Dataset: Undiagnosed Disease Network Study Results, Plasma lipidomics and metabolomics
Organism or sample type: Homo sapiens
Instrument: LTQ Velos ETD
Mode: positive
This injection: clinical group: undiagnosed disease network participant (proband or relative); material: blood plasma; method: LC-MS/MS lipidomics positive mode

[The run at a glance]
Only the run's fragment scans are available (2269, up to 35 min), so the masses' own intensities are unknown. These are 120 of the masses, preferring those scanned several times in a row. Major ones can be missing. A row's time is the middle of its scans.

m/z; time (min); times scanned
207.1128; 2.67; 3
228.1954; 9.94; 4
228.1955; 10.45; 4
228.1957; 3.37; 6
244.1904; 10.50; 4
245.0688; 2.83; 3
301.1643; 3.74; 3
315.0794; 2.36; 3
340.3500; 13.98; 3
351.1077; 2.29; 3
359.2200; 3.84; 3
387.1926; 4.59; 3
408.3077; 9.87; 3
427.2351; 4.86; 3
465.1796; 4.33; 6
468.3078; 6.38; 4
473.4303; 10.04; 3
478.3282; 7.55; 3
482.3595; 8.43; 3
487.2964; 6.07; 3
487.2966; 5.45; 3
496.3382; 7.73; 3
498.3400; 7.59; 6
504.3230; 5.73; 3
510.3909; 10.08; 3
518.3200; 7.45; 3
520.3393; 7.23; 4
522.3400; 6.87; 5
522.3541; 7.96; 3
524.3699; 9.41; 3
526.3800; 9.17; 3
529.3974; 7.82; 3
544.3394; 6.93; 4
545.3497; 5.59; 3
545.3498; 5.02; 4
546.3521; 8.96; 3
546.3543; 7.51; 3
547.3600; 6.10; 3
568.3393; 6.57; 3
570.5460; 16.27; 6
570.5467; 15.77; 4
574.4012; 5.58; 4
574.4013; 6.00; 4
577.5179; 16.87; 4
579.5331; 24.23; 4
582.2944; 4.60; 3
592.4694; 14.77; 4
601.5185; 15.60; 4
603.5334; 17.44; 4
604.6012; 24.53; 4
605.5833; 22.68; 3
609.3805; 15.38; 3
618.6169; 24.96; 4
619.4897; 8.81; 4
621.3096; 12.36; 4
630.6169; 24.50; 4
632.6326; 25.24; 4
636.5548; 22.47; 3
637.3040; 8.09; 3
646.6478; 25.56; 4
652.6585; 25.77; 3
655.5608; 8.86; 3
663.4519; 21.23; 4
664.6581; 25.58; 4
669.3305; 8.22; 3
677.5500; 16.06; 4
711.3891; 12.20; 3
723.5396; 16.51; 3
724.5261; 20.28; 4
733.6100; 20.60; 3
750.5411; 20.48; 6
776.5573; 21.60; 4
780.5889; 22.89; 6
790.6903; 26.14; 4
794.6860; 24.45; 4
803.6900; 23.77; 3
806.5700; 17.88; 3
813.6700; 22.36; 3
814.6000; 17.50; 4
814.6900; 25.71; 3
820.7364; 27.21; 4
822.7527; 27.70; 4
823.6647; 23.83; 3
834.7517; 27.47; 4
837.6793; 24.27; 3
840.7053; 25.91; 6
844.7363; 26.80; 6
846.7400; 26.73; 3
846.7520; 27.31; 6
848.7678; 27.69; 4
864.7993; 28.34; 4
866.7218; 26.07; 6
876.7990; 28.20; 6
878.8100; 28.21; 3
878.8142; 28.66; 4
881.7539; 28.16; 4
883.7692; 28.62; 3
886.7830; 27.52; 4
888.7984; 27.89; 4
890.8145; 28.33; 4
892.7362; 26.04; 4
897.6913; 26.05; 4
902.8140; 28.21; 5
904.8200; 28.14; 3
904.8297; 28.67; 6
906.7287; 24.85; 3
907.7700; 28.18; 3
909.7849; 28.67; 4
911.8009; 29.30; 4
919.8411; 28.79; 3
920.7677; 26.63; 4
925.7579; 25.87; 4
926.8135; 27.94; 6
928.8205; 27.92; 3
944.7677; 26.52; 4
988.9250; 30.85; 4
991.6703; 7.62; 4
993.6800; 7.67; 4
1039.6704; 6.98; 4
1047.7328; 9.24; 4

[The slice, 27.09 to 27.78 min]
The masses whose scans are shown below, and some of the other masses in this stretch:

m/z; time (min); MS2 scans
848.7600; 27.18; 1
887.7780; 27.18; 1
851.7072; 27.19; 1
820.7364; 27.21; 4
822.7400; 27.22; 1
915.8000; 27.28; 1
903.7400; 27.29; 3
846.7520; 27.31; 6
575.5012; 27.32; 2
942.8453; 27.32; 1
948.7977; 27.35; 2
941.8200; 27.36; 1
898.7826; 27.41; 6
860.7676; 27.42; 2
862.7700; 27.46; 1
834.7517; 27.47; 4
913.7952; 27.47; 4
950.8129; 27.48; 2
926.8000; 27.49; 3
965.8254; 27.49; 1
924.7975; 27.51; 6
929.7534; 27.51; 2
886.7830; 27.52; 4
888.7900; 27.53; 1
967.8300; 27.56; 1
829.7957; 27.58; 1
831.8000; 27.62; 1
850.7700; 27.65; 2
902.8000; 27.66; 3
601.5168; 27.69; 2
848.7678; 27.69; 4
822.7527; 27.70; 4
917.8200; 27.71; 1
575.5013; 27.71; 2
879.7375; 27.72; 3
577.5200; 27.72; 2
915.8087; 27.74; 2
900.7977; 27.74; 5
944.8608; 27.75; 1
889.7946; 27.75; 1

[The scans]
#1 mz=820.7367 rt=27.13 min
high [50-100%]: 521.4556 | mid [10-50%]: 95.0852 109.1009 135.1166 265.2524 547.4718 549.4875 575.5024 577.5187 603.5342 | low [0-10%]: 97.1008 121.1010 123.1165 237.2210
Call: Lipid: TG 48:2 (C51H94O6, [M+NH4]+).
Annotated peaks: 95.0852 = C7H11+; 97.1008 = C7H13+; 109.1009 = C8H13+; 121.1010 = C9H13+; 123.1165 = C9H15+; 135.1166 = C10H15+; 237.2210 = C16H29O+; 265.2524 = C18H33O+; 521.4556 = C33H61O4+; 547.4718 = C35H63O4+; 549.4875 = C35H65O4+; 575.5024 = C37H67O4+; 577.5187 = C37H69O4+; 603.5342 = C39H71O4+

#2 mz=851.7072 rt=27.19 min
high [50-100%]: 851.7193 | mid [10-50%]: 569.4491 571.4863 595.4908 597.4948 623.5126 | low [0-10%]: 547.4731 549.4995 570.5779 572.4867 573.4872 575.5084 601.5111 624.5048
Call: Ion formula C53H96NaO6+; adduct and structure open. This scan alone may not settle the call.

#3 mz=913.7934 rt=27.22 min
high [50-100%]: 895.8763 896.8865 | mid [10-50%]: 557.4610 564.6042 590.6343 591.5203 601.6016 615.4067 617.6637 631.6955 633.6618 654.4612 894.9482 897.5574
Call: Tentative composition C57H105N2O6+. This ion alone may not settle the call.

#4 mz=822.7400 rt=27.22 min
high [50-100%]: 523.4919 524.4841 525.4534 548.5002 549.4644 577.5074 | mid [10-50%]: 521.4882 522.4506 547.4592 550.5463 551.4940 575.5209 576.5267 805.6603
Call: Tentative composition C51H98NO6+. The selected precursor is its M+2 isotope peak.

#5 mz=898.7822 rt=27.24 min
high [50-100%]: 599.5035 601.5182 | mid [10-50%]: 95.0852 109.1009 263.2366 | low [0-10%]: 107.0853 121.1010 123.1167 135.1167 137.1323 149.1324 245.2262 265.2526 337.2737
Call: Lipid: TG 54:5 (C57H100O6, [M+NH4]+). Only the total of carbons and double bonds is known.
Annotated peaks: 95.0852 = C7H11+; 107.0853 = C8H11+; 109.1009 = C8H13+; 121.1010 = C9H13+; 123.1167 = C9H15+; 135.1167 = C10H15+; 137.1323 = C10H17+; 149.1324 = C11H17+; 245.2262 = C18H29+; 263.2366 = C18H31O+; 265.2526 = C18H33O+; 337.2737 = C21H37O3+; 599.5035 = C39H67O4+; 601.5182 = C39H69O4+

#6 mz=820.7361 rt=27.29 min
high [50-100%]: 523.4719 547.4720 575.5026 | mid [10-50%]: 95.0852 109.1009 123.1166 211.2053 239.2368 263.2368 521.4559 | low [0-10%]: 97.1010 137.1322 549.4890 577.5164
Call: Lipid: TG 48:2 (C51H94O6, [M+NH4]+).
Annotated peaks: 95.0852 = C7H11+; 97.1010 = C7H13+; 109.1009 = C8H13+; 123.1166 = C9H15+; 137.1322 = C10H17+; 211.2053 = C14H27O+; 239.2368 = C16H31O+; 263.2368 = C18H31O+; 521.4559 = C33H61O4+; 523.4719 = C33H63O4+; 547.4720 = C35H63O4+; 549.4890 = C35H65O4+; 575.5026 = C37H67O4+; 577.5164 = C37H69O4+

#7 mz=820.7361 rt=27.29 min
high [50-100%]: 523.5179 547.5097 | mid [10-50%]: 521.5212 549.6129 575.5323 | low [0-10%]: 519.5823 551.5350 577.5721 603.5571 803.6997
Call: Ion formula C51H98NO6+; adduct and structure open. This scan alone may not settle the call.

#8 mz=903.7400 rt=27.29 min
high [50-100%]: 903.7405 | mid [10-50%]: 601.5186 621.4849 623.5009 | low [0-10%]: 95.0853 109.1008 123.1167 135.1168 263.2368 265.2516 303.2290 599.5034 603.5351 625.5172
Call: Ion C57H100NaO6+, likely [M+Na]+ of C57H100O6; structure open. Class: Glycerolipids.
Annotated peaks: 95.0853 = C7H11+; 109.1008 = C8H13+; 263.2368 = C18H31O+; 265.2516 = C18H33O+; 303.2290 = C18H32NaO2+; 599.5034 = C39H67O4+; 603.5351 = C39H71O4+; 903.7405 = C57H100NaO6+ precursor

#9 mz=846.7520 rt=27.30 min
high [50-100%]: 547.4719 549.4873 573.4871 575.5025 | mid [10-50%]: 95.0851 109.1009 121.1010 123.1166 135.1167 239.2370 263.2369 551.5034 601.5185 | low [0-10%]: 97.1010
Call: Lipid: TG 50:3 (C53H96O6, [M+NH4]+).
Annotated peaks: 95.0851 = C7H11+; 97.1010 = C7H13+; 109.1009 = C8H13+; 121.1010 = C9H13+; 123.1166 = C9H15+; 135.1167 = C10H15+; 239.2370 = C16H31O+; 263.2369 = C18H31O+; 547.4719 = C35H63O4+; 549.4873 = C35H65O4+; 551.5034 = C35H67O4+; 573.4871 = C37H65O4+; 575.5025 = C37H67O4+; 601.5185 = C39H69O4+

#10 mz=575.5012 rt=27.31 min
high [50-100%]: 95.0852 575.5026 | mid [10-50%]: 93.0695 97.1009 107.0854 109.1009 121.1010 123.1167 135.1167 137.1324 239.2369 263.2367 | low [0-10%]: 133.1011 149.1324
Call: Ion formula C37H67O4+; adduct and structure open. Class: Glycerolipids.
Annotated peaks: 93.0695 = C7H9+; 95.0852 = C7H11+; 97.1009 = C7H13+; 107.0854 = C8H11+; 109.1009 = C8H13+; 121.1010 = C9H13+; 123.1167 = C9H15+; 133.1011 = C10H13+; 135.1167 = C10H15+; 137.1324 = C10H17+; 149.1324 = C11H17+; 239.2369 = C16H31O+; 263.2367 = C18H31O+; 575.5026 = C37H67O4+ precursor

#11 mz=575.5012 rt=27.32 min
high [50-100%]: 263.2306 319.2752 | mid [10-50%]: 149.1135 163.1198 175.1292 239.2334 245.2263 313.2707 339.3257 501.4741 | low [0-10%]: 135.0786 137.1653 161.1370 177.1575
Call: Tentative composition C37H67O4+. Some main peaks are unassigned, so the spectrum may be mixed.

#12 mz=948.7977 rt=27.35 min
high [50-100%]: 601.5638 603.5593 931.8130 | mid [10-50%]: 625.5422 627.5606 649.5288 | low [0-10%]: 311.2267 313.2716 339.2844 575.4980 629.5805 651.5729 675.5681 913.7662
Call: Ion formula C61H106NO6+; adduct and structure open. Class: Glycerolipids. This scan alone may not settle the call.
Annotated peaks: 603.5593 = C39H73NO3+•; 627.5606 = C41H73NO3+•; 649.5288 = C39H71NO6+•; 651.5729 = C44H75O3+; 675.5681 = C46H75O3+; 913.7662 = C61H101O5+ (H2O + NH3 lost)

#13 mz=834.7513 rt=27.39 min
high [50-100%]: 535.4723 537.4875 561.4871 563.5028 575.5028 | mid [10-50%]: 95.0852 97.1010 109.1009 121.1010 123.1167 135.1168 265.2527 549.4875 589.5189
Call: Level 3: TG 49:2 | C52H96O6 | [M+NH4]+.
Annotated peaks: 95.0852 = C7H11+; 97.1010 = C7H13+; 109.1009 = C8H13+; 121.1010 = C9H13+; 123.1167 = C9H15+; 135.1168 = C10H15+; 265.2527 = C18H33O+; 535.4723 = C34H63O4+; 537.4875 = C34H65O4+; 549.4875 = C35H65O4+; 561.4871 = C36H65O4+; 563.5028 = C36H67O4+; 575.5028 = C37H67O4+; 589.5189 = C38H69O4+

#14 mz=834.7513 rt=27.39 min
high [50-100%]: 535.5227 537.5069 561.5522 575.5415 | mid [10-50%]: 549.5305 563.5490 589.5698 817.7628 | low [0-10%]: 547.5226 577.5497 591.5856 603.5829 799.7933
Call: Tentative composition C52H100NO6+. This scan alone may not settle the call.

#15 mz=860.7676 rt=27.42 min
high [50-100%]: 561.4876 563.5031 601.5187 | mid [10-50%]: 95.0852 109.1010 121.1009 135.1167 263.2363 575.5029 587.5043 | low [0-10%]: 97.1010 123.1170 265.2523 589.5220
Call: triacylglycerol; TG 51:3; C54H98O6; [M+NH4]+. Sum composition; the individual chains are not resolved.
Annotated peaks: 95.0852 = C7H11+; 97.1010 = C7H13+; 109.1010 = C8H13+; 121.1009 = C9H13+; 123.1170 = C9H15+; 135.1167 = C10H15+; 263.2363 = C18H31O+; 265.2523 = C18H33O+; 561.4876 = C36H65O4+; 563.5031 = C36H67O4+; 575.5029 = C37H67O4+; 587.5043 = C38H67O4+; 601.5187 = C39H69O4+

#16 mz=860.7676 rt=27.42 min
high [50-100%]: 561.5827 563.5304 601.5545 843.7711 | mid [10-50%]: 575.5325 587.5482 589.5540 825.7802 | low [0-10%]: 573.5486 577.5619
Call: Ion formula C54H102NO6+; adduct and structure open. This scan alone may not settle the call.

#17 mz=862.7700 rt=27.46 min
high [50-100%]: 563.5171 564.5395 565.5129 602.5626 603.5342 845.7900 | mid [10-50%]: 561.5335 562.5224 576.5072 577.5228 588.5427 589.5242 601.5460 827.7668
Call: Tentative composition C54H102NO6+. The selected precursor is its M+2 isotope peak.

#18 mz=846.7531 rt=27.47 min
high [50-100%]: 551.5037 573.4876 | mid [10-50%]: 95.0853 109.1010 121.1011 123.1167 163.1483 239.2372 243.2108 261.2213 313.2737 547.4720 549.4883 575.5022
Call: Level 3: TG 50:3 | C53H96O6 | [M+NH4]+. Only the total of carbons and double bonds is known.
Annotated peaks: 95.0853 = C7H11+; 109.1010 = C8H13+; 121.1011 = C9H13+; 123.1167 = C9H15+; 163.1483 = C12H19+; 239.2372 = C16H31O+; 243.2108 = C18H27+; 261.2213 = C18H29O+; 313.2737 = C19H37O3+; 547.4720 = C35H63O4+; 549.4883 = C35H65O4+; 551.5037 = C35H67O4+; 573.4876 = C37H65O4+; 575.5022 = C37H67O4+

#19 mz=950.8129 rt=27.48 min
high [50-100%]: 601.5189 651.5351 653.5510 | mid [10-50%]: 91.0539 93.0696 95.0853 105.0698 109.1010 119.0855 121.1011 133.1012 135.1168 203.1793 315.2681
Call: [M+NH4]+ of TG 58:7, C61H104O6 (rule-based lipid annotation). Only the total of carbons and double bonds is known.
Annotated peaks: 91.0539 = C7H7+; 93.0696 = C7H9+; 95.0853 = C7H11+; 105.0698 = C8H9+; 109.1010 = C8H13+; 119.0855 = C9H11+; 121.1011 = C9H13+; 133.1012 = C10H13+; 135.1168 = C10H15+; 203.1793 = C15H23+; 315.2681 = C22H35O+; 601.5189 = C39H69O4+; 651.5351 = C43H71O4+; 653.5510 = C43H73O4+

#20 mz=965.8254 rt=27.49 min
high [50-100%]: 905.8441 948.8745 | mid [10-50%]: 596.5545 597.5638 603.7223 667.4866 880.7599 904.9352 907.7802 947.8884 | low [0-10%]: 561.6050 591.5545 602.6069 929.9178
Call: Tentative composition C61H109N2O6+. This ion alone may not settle the call.

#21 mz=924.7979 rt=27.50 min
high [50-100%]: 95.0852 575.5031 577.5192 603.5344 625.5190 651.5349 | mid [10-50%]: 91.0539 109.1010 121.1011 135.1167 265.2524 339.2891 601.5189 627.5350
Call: Lipid: TG 56:6 (C59H102O6, [M+NH4]+).
Annotated peaks: 91.0539 = C7H7+; 95.0852 = C7H11+; 109.1010 = C8H13+; 121.1011 = C9H13+; 135.1167 = C10H15+; 265.2524 = C18H33O+; 339.2891 = C21H39O3+; 575.5031 = C37H67O4+; 577.5192 = C37H69O4+; 601.5189 = C39H69O4+; 603.5344 = C39H71O4+; 625.5190 = C41H69O4+; 627.5350 = C41H71O4+; 651.5349 = C43H71O4+

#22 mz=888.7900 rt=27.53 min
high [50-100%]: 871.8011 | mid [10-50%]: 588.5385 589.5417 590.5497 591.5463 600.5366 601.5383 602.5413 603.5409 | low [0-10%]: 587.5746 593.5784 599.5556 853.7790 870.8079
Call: Tentative composition C56H104NO6+. The selected precursor is its M+2 isotope peak.

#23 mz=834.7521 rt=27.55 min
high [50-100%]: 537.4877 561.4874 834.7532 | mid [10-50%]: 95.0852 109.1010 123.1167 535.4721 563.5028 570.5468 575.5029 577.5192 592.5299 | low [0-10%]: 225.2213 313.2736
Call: Ion formula C52H100NO6+; adduct and structure open. Class: Glycerolipids.
Annotated peaks: 95.0852 = C7H11+; 109.1010 = C8H13+; 123.1167 = C9H15+; 225.2213 = C15H29O+; 313.2736 = C19H37O3+; 535.4721 = C34H63O4+; 537.4877 = C34H65O4+; 561.4874 = C36H65O4+; 563.5028 = C36H67O4+; 570.5468 = C35H72NO4+; 575.5029 = C37H67O4+; 577.5192 = C37H69O4+; 592.5299 = C37H70NO4+; 834.7532 = C52H100NO6+ precursor

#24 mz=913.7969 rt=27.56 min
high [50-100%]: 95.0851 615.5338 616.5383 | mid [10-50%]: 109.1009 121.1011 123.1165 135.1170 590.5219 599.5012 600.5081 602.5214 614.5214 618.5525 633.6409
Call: Formula C57H101NO6 ([M+NH4]+), rings plus double bonds: 8. No structure assigned.
Annotated peaks: 95.0851 = C7H11+; 109.1009 = C8H13+; 121.1011 = C9H13+; 123.1165 = C9H15+; 135.1170 = C10H15+; 615.5338 = C40H71O4+

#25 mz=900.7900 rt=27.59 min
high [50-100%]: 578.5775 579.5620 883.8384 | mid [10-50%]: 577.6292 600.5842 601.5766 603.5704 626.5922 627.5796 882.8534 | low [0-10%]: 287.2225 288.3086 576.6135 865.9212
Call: Tentative composition C57H104NO6+. The selected precursor is its M+2 isotope peak.

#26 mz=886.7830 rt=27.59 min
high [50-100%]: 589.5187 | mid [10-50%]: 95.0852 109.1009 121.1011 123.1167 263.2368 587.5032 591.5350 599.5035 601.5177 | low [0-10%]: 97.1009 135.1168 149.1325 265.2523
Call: [M+NH4]+ of TG 53:4, C56H100O6 (rule-based lipid annotation).
Annotated peaks: 95.0852 = C7H11+; 97.1009 = C7H13+; 109.1009 = C8H13+; 121.1011 = C9H13+; 123.1167 = C9H15+; 135.1168 = C10H15+; 149.1325 = C11H17+; 263.2368 = C18H31O+; 265.2523 = C18H33O+; 587.5032 = C38H67O4+; 589.5187 = C38H69O4+; 591.5350 = C38H71O4+; 599.5035 = C39H67O4+; 601.5177 = C39H69O4+

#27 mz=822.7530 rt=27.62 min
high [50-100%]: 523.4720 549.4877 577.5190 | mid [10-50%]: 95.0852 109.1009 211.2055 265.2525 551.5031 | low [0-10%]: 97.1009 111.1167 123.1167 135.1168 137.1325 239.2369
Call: Level 3: TG 48:1 | C51H96O6 | [M+NH4]+. Sum composition; the individual chains are not resolved.
Annotated peaks: 95.0852 = C7H11+; 97.1009 = C7H13+; 109.1009 = C8H13+; 111.1167 = C8H15+; 123.1167 = C9H15+; 135.1168 = C10H15+; 137.1325 = C10H17+; 211.2055 = C14H27O+; 239.2369 = C16H31O+; 265.2525 = C18H33O+; 523.4720 = C33H63O4+; 549.4877 = C35H65O4+; 551.5031 = C35H67O4+; 577.5190 = C37H69O4+

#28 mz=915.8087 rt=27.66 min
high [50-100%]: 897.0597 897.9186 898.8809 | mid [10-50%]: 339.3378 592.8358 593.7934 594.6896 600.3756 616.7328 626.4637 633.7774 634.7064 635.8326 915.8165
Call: Tentative composition C57H107N2O6+. This ion alone may not settle the call. Some main peaks are unassigned, so the spectrum may be mixed.

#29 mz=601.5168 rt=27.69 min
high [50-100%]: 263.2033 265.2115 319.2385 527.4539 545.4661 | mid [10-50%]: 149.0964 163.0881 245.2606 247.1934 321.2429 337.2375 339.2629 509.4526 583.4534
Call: Tentative composition C39H69O4+. This scan alone may not settle the call. Some main peaks are unassigned, so the spectrum may be mixed.

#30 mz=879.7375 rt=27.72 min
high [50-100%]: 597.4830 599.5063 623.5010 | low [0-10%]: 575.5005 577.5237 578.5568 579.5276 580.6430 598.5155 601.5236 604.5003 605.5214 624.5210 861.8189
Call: Ion C55H100NaO6+, likely [M+Na]+ of C55H100O6; structure open. Class: Glycerolipids. This scan alone may not settle the call.
Annotated peaks: 597.4830 = C37H66NaO4+; 623.5010 = C39H68NaO4+

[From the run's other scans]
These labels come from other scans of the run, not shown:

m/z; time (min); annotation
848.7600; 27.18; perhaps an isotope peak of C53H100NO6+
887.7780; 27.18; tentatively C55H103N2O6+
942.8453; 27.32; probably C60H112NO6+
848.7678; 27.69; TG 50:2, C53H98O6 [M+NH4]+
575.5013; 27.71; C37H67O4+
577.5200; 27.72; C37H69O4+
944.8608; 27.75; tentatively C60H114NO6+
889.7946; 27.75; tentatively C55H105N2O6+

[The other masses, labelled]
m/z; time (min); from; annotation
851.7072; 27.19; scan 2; probably C53H96NaO6+
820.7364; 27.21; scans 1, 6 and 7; TG 48:2, C51H94O6 [M+NH4]+
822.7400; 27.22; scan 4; perhaps an isotope peak of C51H98NO6+
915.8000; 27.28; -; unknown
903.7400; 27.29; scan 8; probably C57H100O6 [M+Na]+
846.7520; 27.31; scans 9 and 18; TG 50:3, C53H96O6 [M+NH4]+
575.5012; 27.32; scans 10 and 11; C37H67O4+
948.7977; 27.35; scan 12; probably C61H106NO6+
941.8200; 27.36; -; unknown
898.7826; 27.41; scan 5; TG 54:5, C57H100O6 [M+NH4]+
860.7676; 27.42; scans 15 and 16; TG 51:3, C54H98O6 [M+NH4]+
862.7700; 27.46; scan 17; perhaps an isotope peak of C54H102NO6+
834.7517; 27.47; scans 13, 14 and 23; TG 49:2, C52H96O6 [M+NH4]+
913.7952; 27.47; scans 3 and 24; probably C57H101NO6 [M+NH4]+
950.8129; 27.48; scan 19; TG 58:7, C61H104O6 [M+NH4]+
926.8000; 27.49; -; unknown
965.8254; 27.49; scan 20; tentatively C61H109N2O6+
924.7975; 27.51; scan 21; TG 56:6, C59H102O6 [M+NH4]+
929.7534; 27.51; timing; probably [M+Na]+ of the molecule that gives 924.7975 (TG 56:6)
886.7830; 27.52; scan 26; TG 53:4, C56H100O6 [M+NH4]+
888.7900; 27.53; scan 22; perhaps an isotope peak of C56H104NO6+
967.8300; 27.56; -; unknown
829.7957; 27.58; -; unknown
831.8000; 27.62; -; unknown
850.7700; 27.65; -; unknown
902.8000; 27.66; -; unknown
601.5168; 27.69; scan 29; tentatively C39H69O4+ (the spectrum may be mixed)
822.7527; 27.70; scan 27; TG 48:1, C51H96O6 [M+NH4]+
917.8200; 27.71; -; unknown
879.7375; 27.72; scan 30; probably C55H100O6 [M+Na]+
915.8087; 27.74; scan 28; tentatively C57H107N2O6+ (the spectrum may be mixed)
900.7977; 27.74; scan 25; perhaps an isotope peak of C57H104NO6+

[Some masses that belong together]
- At 27.51 min, 2 masses probably come from one molecule, TG 56:6 (C59H102O6): 924.7975 [M+NH4]+ and 929.7534 [M+Na]+.